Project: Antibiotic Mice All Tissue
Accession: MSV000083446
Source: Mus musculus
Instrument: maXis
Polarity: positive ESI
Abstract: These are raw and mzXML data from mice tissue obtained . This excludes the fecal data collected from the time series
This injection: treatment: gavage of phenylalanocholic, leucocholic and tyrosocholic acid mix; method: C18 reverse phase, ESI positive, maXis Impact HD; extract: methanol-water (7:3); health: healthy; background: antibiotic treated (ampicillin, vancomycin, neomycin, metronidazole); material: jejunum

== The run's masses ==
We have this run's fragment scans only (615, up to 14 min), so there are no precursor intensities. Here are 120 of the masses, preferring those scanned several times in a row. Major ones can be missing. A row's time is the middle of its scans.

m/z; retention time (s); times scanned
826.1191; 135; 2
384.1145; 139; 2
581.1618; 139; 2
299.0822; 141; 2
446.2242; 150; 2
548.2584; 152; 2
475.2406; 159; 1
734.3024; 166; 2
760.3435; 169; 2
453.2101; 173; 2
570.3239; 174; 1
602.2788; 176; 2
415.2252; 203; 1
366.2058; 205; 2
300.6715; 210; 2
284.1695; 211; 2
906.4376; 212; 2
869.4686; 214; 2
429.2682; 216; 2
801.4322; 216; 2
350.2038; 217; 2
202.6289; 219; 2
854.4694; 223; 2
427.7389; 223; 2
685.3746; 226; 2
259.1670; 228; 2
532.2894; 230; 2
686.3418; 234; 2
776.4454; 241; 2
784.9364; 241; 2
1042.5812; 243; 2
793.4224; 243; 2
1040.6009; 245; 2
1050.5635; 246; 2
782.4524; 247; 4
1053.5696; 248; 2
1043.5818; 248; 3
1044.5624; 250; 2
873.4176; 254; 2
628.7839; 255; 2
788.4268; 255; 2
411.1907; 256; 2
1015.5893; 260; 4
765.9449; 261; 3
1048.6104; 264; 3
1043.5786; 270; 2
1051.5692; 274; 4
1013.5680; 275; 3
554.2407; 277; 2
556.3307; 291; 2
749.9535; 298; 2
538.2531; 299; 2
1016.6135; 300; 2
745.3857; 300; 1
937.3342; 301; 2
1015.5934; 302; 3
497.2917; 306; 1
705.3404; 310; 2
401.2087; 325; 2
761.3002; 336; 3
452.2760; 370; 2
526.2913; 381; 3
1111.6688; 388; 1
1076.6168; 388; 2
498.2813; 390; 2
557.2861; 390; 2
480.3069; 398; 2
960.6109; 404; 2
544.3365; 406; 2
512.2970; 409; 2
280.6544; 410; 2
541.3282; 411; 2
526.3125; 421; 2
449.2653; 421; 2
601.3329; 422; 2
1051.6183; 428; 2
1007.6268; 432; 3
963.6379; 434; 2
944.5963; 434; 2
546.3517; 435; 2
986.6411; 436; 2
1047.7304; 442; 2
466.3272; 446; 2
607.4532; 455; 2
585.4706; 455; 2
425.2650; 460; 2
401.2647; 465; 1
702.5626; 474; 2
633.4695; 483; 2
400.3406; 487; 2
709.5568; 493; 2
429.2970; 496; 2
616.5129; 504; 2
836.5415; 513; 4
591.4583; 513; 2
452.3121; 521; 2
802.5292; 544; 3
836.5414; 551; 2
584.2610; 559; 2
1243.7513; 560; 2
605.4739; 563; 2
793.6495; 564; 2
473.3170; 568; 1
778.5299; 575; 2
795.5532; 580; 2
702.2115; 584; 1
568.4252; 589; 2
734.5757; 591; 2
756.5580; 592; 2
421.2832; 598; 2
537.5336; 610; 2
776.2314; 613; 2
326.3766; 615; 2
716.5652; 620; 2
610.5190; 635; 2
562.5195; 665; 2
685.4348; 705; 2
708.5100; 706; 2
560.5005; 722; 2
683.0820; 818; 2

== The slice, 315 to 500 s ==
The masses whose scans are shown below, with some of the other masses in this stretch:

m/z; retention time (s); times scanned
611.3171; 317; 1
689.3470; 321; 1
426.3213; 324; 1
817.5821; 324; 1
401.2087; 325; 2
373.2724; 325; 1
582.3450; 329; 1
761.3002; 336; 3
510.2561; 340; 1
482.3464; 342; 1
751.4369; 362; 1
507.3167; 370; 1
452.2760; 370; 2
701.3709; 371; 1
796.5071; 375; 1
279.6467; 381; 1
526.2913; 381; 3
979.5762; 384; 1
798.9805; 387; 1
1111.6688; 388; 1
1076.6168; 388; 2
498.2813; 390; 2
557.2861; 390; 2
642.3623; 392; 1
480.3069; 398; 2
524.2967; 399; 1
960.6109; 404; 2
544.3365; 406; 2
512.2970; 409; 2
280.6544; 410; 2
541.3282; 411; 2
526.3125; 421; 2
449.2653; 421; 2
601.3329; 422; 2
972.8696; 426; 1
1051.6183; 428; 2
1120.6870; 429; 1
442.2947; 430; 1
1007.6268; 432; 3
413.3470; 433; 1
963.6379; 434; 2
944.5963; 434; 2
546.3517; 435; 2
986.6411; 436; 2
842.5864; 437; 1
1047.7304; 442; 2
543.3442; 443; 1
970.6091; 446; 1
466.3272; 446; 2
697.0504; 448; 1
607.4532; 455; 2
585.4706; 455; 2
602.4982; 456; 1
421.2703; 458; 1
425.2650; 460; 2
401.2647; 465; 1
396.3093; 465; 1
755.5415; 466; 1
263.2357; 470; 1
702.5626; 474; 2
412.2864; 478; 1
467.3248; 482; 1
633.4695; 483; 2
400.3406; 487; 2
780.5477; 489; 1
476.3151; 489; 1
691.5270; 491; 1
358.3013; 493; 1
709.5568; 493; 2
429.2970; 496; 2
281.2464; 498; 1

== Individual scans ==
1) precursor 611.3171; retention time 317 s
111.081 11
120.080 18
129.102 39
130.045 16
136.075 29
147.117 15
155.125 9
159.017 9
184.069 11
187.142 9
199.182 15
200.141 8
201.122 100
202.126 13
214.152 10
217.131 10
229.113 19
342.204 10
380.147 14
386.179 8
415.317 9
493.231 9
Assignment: Low-mass fragments fit 147.117 C11H15+.

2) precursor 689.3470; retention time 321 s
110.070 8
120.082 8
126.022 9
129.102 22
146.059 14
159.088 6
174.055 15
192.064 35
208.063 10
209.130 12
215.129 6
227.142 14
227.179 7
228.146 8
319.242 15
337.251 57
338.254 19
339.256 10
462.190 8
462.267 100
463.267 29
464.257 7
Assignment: Best ion formula, uncertain: C36H53N2O9S+.
Structure candidates for C36H52N2O9S [M+H]+, most likely first: CC(CCC(=O)NCCS(=O)(=O)O)C1CCC2C3C(O)CC4CC(OC(=O)CC5C(=O)Nc6ccccc65)CCC4(C)C3CC(O)C12C (in silico), p=0.16; other, p=0.84
Peak assignments: m/z 126.022 C2H8NO3S+; m/z 129.102 C6H13N2O+; m/z 146.059 C9H8NO+; m/z 174.055 C10H8NO2+; m/z 192.064 C10H10NO3+; m/z 208.063 C7H14NO4S+; m/z 209.130 C8H21N2O2S+; m/z 227.142 C16H19O+; m/z 227.179 C17H23+

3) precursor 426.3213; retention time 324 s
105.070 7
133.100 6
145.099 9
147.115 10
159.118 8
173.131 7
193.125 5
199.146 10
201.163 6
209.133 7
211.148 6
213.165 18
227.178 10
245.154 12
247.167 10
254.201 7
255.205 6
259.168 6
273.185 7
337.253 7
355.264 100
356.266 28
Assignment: [M+NH4]+ of C24H40O5; probably cholic acid, CC(CCC(=O)O)C1CCC2C3C(O)CC4CC(O)CCC4(C)C3CC(O)C12C or a near isomer. This scan alone may not settle the call.
Structure candidates for C24H40O5 [M+NH4]+, most likely first: cholic acid, CC(CCC(=O)O)C1CCC2C3C(O)CC4CC(O)CCC4(C)C3CC(O)C12C, p=0.10; avicholic acid, CC(CCC(=O)O)C1C(O)CC2C3C(O)CC4CC(O)CCC4(C)C3CCC21C, p=0.05; 1beta,3alpha,7alpha-Trihydroxy-5beta-cholan-24-oic Acid, CC(CCC(=O)O)C1CCC2C3C(O)CC4CC(O)CC(O)C4(C)C3CCC12C, p=0.05; 3alpha,7beta,21chi-Trihydroxy-5beta-cholan-24-oic Acid, CC12CCC(O)CC1CC(O)C1C2CCC2(C)C(C(CO)CCC(=O)O)CCC12, p=0.03; CC(C(=O)O)C(C)C1CCC2C3C(O)CC4CC(O)CCC4(C)C3CC(O)C12C, p=0.03; other, p=0.74
Peak assignments: m/z 105.070 C8H9+; m/z 133.100 C10H13+; m/z 173.131 C13H17+; m/z 199.146 C15H19+; m/z 201.163 C15H21+; m/z 209.133 C16H17+; m/z 211.148 C16H19+; m/z 227.178 C17H23+; m/z 337.253 C24H33O+; m/z 355.264 C24H35O2+

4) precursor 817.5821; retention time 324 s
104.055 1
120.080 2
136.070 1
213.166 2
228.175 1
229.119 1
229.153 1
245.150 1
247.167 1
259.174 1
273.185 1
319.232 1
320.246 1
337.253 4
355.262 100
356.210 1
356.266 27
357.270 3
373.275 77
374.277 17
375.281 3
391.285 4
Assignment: Elutes with scan 3, and the two masses fit one molecule, C24H40O5, as [M+NH4]+ there and [2M+H]+ here. The ion is then C48H81O10+.
Peak assignments: m/z 355.262 C24H35O2+; m/z 373.275 C24H37O3+

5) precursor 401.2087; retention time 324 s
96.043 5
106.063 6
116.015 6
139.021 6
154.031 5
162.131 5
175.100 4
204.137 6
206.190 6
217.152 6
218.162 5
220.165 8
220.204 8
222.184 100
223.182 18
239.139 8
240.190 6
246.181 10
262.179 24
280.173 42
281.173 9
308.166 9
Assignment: Candidate ion formulas, none certain: C19H33N2O5S+, score 0.12.

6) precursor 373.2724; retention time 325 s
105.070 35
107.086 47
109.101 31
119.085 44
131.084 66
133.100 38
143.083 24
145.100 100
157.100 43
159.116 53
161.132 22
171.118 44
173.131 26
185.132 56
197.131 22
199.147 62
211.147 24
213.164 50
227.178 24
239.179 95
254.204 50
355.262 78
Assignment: Comes out with scan 3, and together they fit one molecule, C24H40O5, as [M+NH4]+ there and [M+H-2H2O]+ here. That would make the ion C24H37O3+.
Peak assignments: m/z 105.070 C8H9+; m/z 107.086 C8H11+; m/z 109.101 C8H13+; m/z 119.085 C9H11+; m/z 133.100 C10H13+; m/z 145.100 C11H13+; m/z 157.100 C12H13+; m/z 159.116 C12H15+; m/z 161.132 C12H17+; m/z 171.118 C13H15+; m/z 173.131 C13H17+; m/z 185.132 C14H17+; m/z 197.131 C15H17+; m/z 199.147 C15H19+; m/z 211.147 C16H19+; m/z 213.164 C16H21+; m/z 227.178 C17H23+; m/z 239.179 C18H23+; m/z 355.262 C24H35O2+ (H2O lost)

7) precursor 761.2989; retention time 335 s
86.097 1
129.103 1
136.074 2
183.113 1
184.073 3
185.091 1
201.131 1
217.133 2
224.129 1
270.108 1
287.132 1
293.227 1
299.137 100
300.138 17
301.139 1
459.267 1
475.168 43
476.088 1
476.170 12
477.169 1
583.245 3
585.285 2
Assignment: [M+H]+ of C39H44N4O12; a weak lead is Bilirubin glucuronide, C=CC1=C(C)C(=Cc2[nH]c(Cc3[nH]c(C=C4NC(=O)C(C)=C4C=C)c(C)c3CCC(=O)O)c(CCC(=O)OC3OC(C(=O)O)C(O)C(O)C3O)c2C)NC1=O or something close to it.
Structure candidates for C39H44N4O12 [M+H]+, most likely first: Bilirubin glucuronide, C=CC1=C(C)C(=Cc2[nH]c(Cc3[nH]c(C=C4NC(=O)C(C)=C4C=C)c(C)c3CCC(=O)O)c(CCC(=O)OC3OC(C(=O)O)C(O)C(O)C3O)c2C)NC1=O, p=0.23; mono(glucosyluronic acid)bilirubin, C=CC1=C(C)C(=Cc2[nH]c(Cc3[nH]c(C=C4NC(=O)C(C)=C4C=C)c(C)c3CCC(=O)OC3OC(C(=O)O)C(O)C(O)C3O)c(CCC(=O)O)c2C)NC1=O, p=0.21; C=CC1=C(C)C(=Cc2[nH]c(Cc3[nH]c(C=C4NC(=O)C(C)=C4C=C)c(C)c3CCC(=O)O)c(CCC(=O)OC3C(O)C(O)OC(C(=O)O)C3O)c2C)NC1=O, p=0.03; C=CC1=C(C)C(=Cc2[nH]c(Cc3[nH]c(C=C4NC(=O)C(C)=C4C=C)c(C)c3CCC(=O)O)c(CCC(=O)OC3C(O)OC(C(=O)O)C(O)C3O)c2C)NC1=O, p=0.03; other, p=0.50
Peak assignments: m/z 299.137 C17H19N2O3+

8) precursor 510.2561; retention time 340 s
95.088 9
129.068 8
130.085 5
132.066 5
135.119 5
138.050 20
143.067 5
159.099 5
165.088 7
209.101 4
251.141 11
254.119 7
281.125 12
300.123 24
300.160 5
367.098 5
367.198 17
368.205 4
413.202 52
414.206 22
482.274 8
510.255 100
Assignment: Best ion formula, uncertain: C26H37N3NaO6+. This ion alone may not settle the call.
Peak assignments: m/z 130.085 C6H12NO2+; m/z 132.066 C5H10NO3+; m/z 143.067 C5H12NaO3+; m/z 209.101 C8H17O6+; m/z 281.125 C15H18N2NaO2+; m/z 300.123 C17H18NO4+; m/z 300.160 C18H22NO3+; m/z 367.198 C20H28N2NaO3+; m/z 413.202 C21H30N2NaO5+ (C5H7NO lost); m/z 510.255 precursor

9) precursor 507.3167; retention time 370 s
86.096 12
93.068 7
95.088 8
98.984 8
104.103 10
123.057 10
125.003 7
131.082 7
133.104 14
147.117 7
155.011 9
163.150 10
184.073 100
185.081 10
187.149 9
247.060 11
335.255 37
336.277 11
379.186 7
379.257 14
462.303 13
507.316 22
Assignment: Best ion formula, uncertain: C24H48N2O7P+.
Structure candidates for C24H47N2O7P [M+H]+, most likely first: CCCCCCCCCCCC(=O)N1C(=O)OC(COP(=O)([O-])OCC[N+](C)(C)C)C1CCC, p=0.40; other, p=0.60
Peak assignments: m/z 86.096 C5H12N+; m/z 98.984 H4O4P+; m/z 131.082 C5H11N2O2+; m/z 147.117 C11H15+; m/z 155.011 C3H8O5P+; m/z 184.073 C5H15NO4P+; m/z 185.081 C9H13O4+; m/z 187.149 C14H19+; m/z 379.186 C17H32O7P+; m/z 507.316 precursor

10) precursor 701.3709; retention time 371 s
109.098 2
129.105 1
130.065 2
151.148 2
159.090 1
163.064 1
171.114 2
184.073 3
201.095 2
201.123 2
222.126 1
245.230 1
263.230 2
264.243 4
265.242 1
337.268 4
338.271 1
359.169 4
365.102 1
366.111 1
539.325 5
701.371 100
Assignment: Low-mass fragments fit 151.148 C11H19+, 130.065 C9H8N+. Commonly read as 130.065 (indole methylene), though other structures fit.

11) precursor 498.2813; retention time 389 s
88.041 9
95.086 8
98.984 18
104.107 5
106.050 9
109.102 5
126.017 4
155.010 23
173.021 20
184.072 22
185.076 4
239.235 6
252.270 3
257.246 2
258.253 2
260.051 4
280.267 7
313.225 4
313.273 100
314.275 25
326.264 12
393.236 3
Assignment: Ion formula C22H45NO9P+; adduct and structure open. Likely class: Glycerophospholipids.
Peak assignments: m/z 95.086 C7H11+; m/z 98.984 H4O4P+; m/z 104.107 C5H14NO+; m/z 106.050 C3H8NO3+; m/z 109.102 C8H13+; m/z 155.010 C3H8O5P+; m/z 173.021 C3H10O6P+; m/z 184.072 C5H15NO4P+; m/z 239.235 C16H31O+; m/z 260.051 C6H15NO8P+; m/z 313.273 C19H37O3+

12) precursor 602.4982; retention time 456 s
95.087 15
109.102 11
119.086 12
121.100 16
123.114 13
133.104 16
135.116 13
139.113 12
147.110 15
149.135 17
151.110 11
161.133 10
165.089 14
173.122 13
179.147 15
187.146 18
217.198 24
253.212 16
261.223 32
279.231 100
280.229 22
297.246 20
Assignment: Best ion formula, uncertain: C34H68NO7+. This ion alone may not settle the call.

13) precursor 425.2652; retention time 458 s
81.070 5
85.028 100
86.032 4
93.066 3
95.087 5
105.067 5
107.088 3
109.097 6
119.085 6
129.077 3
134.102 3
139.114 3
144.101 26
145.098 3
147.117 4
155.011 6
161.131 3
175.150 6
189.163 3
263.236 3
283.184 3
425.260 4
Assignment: [M+H]+ of C20H41O7P; a weak lead is CCCCCCCCCCCCCCCC(=O)OCC(O)COP(=O)(O)OC or something close to it. This scan alone may not settle the call.
Peak assignments: m/z 81.070 C6H9+; m/z 85.028 C4H5O2+; m/z 119.085 C9H11+; m/z 147.117 C11H15+; m/z 425.260 precursor

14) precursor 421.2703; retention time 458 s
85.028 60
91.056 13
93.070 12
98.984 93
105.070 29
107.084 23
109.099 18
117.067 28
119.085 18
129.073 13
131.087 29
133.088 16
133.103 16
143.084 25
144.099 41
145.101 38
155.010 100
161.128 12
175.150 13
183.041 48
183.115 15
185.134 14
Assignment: Best ion formula, uncertain: C23H42KO4+. This ion alone may not settle the call.
Peak assignments: m/z 85.028 C4H5O2+; m/z 93.070 C7H9+; m/z 98.984 C2H4KO2+; m/z 105.070 C8H9+; m/z 119.085 C9H11+; m/z 145.101 C11H13+; m/z 155.010 C5H8KO3+; m/z 183.041 C7H12KO3+; m/z 183.115 C9H20KO+

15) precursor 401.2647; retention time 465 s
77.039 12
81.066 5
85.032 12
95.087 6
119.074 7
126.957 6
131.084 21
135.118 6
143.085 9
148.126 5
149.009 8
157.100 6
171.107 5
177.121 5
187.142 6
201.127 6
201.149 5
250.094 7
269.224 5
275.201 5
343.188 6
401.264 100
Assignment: Ion formula C23H38NaO4+; adduct and structure open. This ion alone may not settle the call.

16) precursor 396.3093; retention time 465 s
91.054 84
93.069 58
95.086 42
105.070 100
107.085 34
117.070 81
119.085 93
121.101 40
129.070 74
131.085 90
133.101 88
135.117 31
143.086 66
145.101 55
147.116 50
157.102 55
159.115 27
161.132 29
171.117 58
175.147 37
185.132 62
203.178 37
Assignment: Tentatively the lipid MG 20:4 (C23H38O4, [M+NH4]+).
Peak assignments: m/z 91.054 C7H7+; m/z 93.069 C7H9+; m/z 95.086 C7H11+; m/z 105.070 C8H9+; m/z 107.085 C8H11+; m/z 117.070 C9H9+; m/z 119.085 C9H11+; m/z 121.101 C9H13+; m/z 129.070 C10H9+; m/z 131.085 C10H11+; m/z 133.101 C10H13+; m/z 135.117 C10H15+; m/z 143.086 C11H11+; m/z 145.101 C11H13+; m/z 147.116 C11H15+; m/z 157.102 C12H13+; m/z 161.132 C12H17+; m/z 171.117 C13H15+; m/z 175.147 C13H19+; m/z 185.132 C14H17+; m/z 203.178 C15H23+

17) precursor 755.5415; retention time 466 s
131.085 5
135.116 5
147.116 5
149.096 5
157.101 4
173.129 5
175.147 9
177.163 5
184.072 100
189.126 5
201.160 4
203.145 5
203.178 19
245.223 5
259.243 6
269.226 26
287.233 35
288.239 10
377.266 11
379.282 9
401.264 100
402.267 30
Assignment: Low-mass fragments fit 147.116 C11H15+, 131.085 C10H11+.

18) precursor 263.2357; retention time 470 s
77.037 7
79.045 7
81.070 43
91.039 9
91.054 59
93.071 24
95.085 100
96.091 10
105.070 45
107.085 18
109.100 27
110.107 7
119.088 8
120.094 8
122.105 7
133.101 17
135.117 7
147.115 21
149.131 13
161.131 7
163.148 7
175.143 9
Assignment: Best ion formula, uncertain: C18H31O+. The call may need more than this one scan.
Peak assignments: m/z 81.070 C6H9+; m/z 91.054 C7H7+; m/z 95.085 C7H11+; m/z 105.070 C8H9+; m/z 107.085 C8H11+; m/z 109.100 C8H13+; m/z 133.101 C10H13+; m/z 135.117 C10H15+; m/z 161.131 C12H17+; m/z 163.148 C12H19+

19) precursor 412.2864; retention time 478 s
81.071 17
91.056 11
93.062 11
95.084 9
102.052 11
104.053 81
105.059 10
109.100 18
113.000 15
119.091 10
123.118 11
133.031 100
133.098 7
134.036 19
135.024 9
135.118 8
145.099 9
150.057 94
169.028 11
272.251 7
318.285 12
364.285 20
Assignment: Tentatively the lipid FA 18:2 amide of methionine (C23H41NO3S, [M+H]+).
Peak assignments: m/z 95.084 C7H11+; m/z 104.053 C4H10NS+; m/z 109.100 C8H13+; m/z 133.031 C5H9O2S+; m/z 135.118 C10H15+; m/z 150.057 C5H12NO2S+; m/z 364.285 C22H38NO3+ (CH4S lost)

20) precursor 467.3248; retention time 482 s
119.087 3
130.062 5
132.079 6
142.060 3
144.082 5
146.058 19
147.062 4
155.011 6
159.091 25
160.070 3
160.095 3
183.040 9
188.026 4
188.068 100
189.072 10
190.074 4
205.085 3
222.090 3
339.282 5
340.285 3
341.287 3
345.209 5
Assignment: Ion formula C29H43N2O3+; adduct and structure open. This scan alone may not settle the call. Much of the strong signal is not assigned to this ion.

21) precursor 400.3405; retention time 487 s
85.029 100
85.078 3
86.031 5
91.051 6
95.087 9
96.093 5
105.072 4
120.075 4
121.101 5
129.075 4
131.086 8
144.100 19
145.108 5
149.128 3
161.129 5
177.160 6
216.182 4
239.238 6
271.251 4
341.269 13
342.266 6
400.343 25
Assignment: Ion formula C23H46NO4+; adduct and structure open. This scan alone may not settle the call.
Peak assignments: m/z 85.029 C4H5O2+; m/z 121.101 C9H13+; m/z 131.086 C10H11+; m/z 341.269 C20H37O4+ (C3H9N lost); m/z 400.343 precursor

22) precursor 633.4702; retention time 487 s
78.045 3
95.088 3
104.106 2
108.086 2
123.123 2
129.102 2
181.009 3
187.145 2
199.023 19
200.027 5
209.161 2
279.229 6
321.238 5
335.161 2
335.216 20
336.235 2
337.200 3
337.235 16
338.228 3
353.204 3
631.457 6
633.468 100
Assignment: Low-mass fragments fit 129.102 C6H13N2O+, 104.106 C5H14NO+.

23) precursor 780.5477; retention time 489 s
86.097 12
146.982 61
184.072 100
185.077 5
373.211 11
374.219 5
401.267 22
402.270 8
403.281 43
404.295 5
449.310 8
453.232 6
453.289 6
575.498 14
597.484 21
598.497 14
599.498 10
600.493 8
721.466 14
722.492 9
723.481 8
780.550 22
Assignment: Ion C44H79NO8P+, likely [M+H]+ of C44H78NO8P; structure open.
Peak assignments: m/z 86.097 C5H12N+; m/z 184.072 C5H15NO4P+; m/z 373.211 C19H34O5P+; m/z 403.281 C25H39O4+; m/z 404.295 C28H38NO+; m/z 575.498 C37H67O4+; m/z 780.550 precursor

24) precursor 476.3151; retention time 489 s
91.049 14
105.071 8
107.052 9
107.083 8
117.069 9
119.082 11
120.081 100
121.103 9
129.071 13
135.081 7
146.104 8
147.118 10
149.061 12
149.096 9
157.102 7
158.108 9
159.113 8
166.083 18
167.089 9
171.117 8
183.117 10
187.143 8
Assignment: Probably FA 22:6 amide of phenylalanine, C31H41NO3, as [M+H]+. This scan alone may not settle the call.
Peak assignments: m/z 117.069 C9H9+; m/z 120.081 C8H10N+; m/z 135.081 C9H11O+; m/z 149.096 C10H13O+; m/z 171.117 C13H15+; m/z 183.117 C14H15+

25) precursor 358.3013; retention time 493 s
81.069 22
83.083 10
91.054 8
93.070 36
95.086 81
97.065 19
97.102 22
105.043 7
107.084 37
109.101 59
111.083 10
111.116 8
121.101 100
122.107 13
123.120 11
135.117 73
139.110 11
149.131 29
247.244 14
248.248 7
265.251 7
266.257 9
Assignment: Low-mass fragments fit 135.117 C10H15+, 121.101 C9H13+, 111.116 C8H15+, 109.101 C8H13+, 97.065 C6H9O+, 95.086 C7H11+, 93.070 C7H9+, 91.054 C7H7+.

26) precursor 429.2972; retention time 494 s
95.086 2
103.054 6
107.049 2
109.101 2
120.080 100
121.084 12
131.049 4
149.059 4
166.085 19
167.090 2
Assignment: Low-mass fragments fit 120.080 C8H10N+, 103.054 C8H7+. Commonly read as 120.080 (phenylalanine immonium), though other structures fit.

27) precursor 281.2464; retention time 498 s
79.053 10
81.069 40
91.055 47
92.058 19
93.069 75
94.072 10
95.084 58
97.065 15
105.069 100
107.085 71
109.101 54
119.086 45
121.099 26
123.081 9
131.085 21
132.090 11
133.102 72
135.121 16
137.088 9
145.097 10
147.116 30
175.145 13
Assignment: Ion formula C18H33O2+; adduct and structure open.
Peak assignments: m/z 81.069 C6H9+; m/z 91.055 C7H7+; m/z 93.069 C7H9+; m/z 97.065 C6H9O+; m/z 105.069 C8H9+; m/z 107.085 C8H11+; m/z 109.101 C8H13+; m/z 119.086 C9H11+; m/z 131.085 C10H11+; m/z 133.102 C10H13+; m/z 147.116 C11H15+

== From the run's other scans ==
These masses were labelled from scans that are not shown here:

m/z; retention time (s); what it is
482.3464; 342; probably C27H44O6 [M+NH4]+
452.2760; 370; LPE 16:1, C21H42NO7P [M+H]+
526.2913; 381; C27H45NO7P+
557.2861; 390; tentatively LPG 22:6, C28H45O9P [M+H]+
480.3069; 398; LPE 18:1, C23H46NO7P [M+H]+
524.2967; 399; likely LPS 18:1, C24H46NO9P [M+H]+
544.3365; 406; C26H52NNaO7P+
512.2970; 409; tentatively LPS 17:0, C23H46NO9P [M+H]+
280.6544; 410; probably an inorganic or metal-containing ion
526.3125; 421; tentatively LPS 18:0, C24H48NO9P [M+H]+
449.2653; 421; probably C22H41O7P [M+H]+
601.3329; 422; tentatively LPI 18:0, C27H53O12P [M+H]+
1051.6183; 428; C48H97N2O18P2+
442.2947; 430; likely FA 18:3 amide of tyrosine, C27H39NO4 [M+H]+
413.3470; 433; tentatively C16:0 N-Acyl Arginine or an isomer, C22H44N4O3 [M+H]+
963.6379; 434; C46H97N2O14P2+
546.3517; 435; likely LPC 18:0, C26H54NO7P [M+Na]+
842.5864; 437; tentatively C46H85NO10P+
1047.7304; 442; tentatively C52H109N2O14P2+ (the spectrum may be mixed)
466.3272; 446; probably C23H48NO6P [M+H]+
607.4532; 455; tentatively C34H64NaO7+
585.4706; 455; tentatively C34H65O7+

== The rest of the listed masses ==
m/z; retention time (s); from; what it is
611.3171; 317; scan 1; unknown
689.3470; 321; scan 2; tentatively C36H53N2O9S+
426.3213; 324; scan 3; likely cholic acid or an isomer, C24H40O5 [M+NH4]+
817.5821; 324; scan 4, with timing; probably [2M+H]+ of the molecule that gives 426.3213 (likely cholic acid or an isomer)
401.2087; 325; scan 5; unknown
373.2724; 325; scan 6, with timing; probably [M+H-2H2O]+ of the molecule that gives 426.3213 (likely cholic acid or an isomer)
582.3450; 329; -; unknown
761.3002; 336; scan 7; tentatively Bilirubin glucuronide or an isomer, C39H44N4O12 [M+H]+
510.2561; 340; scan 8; tentatively C26H37N3NaO6+
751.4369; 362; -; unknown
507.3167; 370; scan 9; tentatively C24H48N2O7P+
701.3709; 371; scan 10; unknown
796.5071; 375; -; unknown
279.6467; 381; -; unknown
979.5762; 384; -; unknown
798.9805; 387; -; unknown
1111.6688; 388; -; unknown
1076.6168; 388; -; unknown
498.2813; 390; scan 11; C22H45NO9P+
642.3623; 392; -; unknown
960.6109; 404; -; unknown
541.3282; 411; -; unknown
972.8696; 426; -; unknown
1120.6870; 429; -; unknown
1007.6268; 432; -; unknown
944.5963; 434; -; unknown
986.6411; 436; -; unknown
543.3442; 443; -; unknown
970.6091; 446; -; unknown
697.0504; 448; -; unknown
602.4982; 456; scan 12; tentatively C34H68NO7+
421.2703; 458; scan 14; tentatively C23H42KO4+
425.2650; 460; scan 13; tentatively CCCCCCCCCCCCCCCC(=O)OCC(O)COP(=O)(O)OC or an isomer, C20H41O7P [M+H]+
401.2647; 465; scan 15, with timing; probably [M+Na]+ of the molecule that gives 396.3093 (tentatively MG 20:4)
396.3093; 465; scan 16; tentatively MG 20:4, C23H38O4 [M+NH4]+
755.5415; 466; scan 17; unknown
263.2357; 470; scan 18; tentatively C18H31O+
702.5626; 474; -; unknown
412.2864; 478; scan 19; tentatively FA 18:2 amide of methionine, C23H41NO3S [M+H]+
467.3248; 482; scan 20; probably C29H43N2O3+ (the spectrum may be mixed)
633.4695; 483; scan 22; unknown
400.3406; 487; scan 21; probably C23H46NO4+
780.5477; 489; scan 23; probably C44H78NO8P [M+H]+
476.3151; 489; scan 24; likely FA 22:6 amide of phenylalanine, C31H41NO3 [M+H]+
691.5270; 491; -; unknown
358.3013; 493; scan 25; unknown
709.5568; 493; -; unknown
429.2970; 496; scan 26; unknown
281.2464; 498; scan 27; C18H33O2+

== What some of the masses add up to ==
- At 324 s, 3 masses probably come from one molecule, likely cholic acid or an isomer (C24H40O5): 426.3213 [M+NH4]+, 373.2724 [M+H-2H2O]+ and 817.5821 [2M+H]+.
- At 465 s, 2 masses probably come from one molecule, tentatively MG 20:4 (C23H38O4): 396.3093 [M+NH4]+ and 401.2647 [M+Na]+.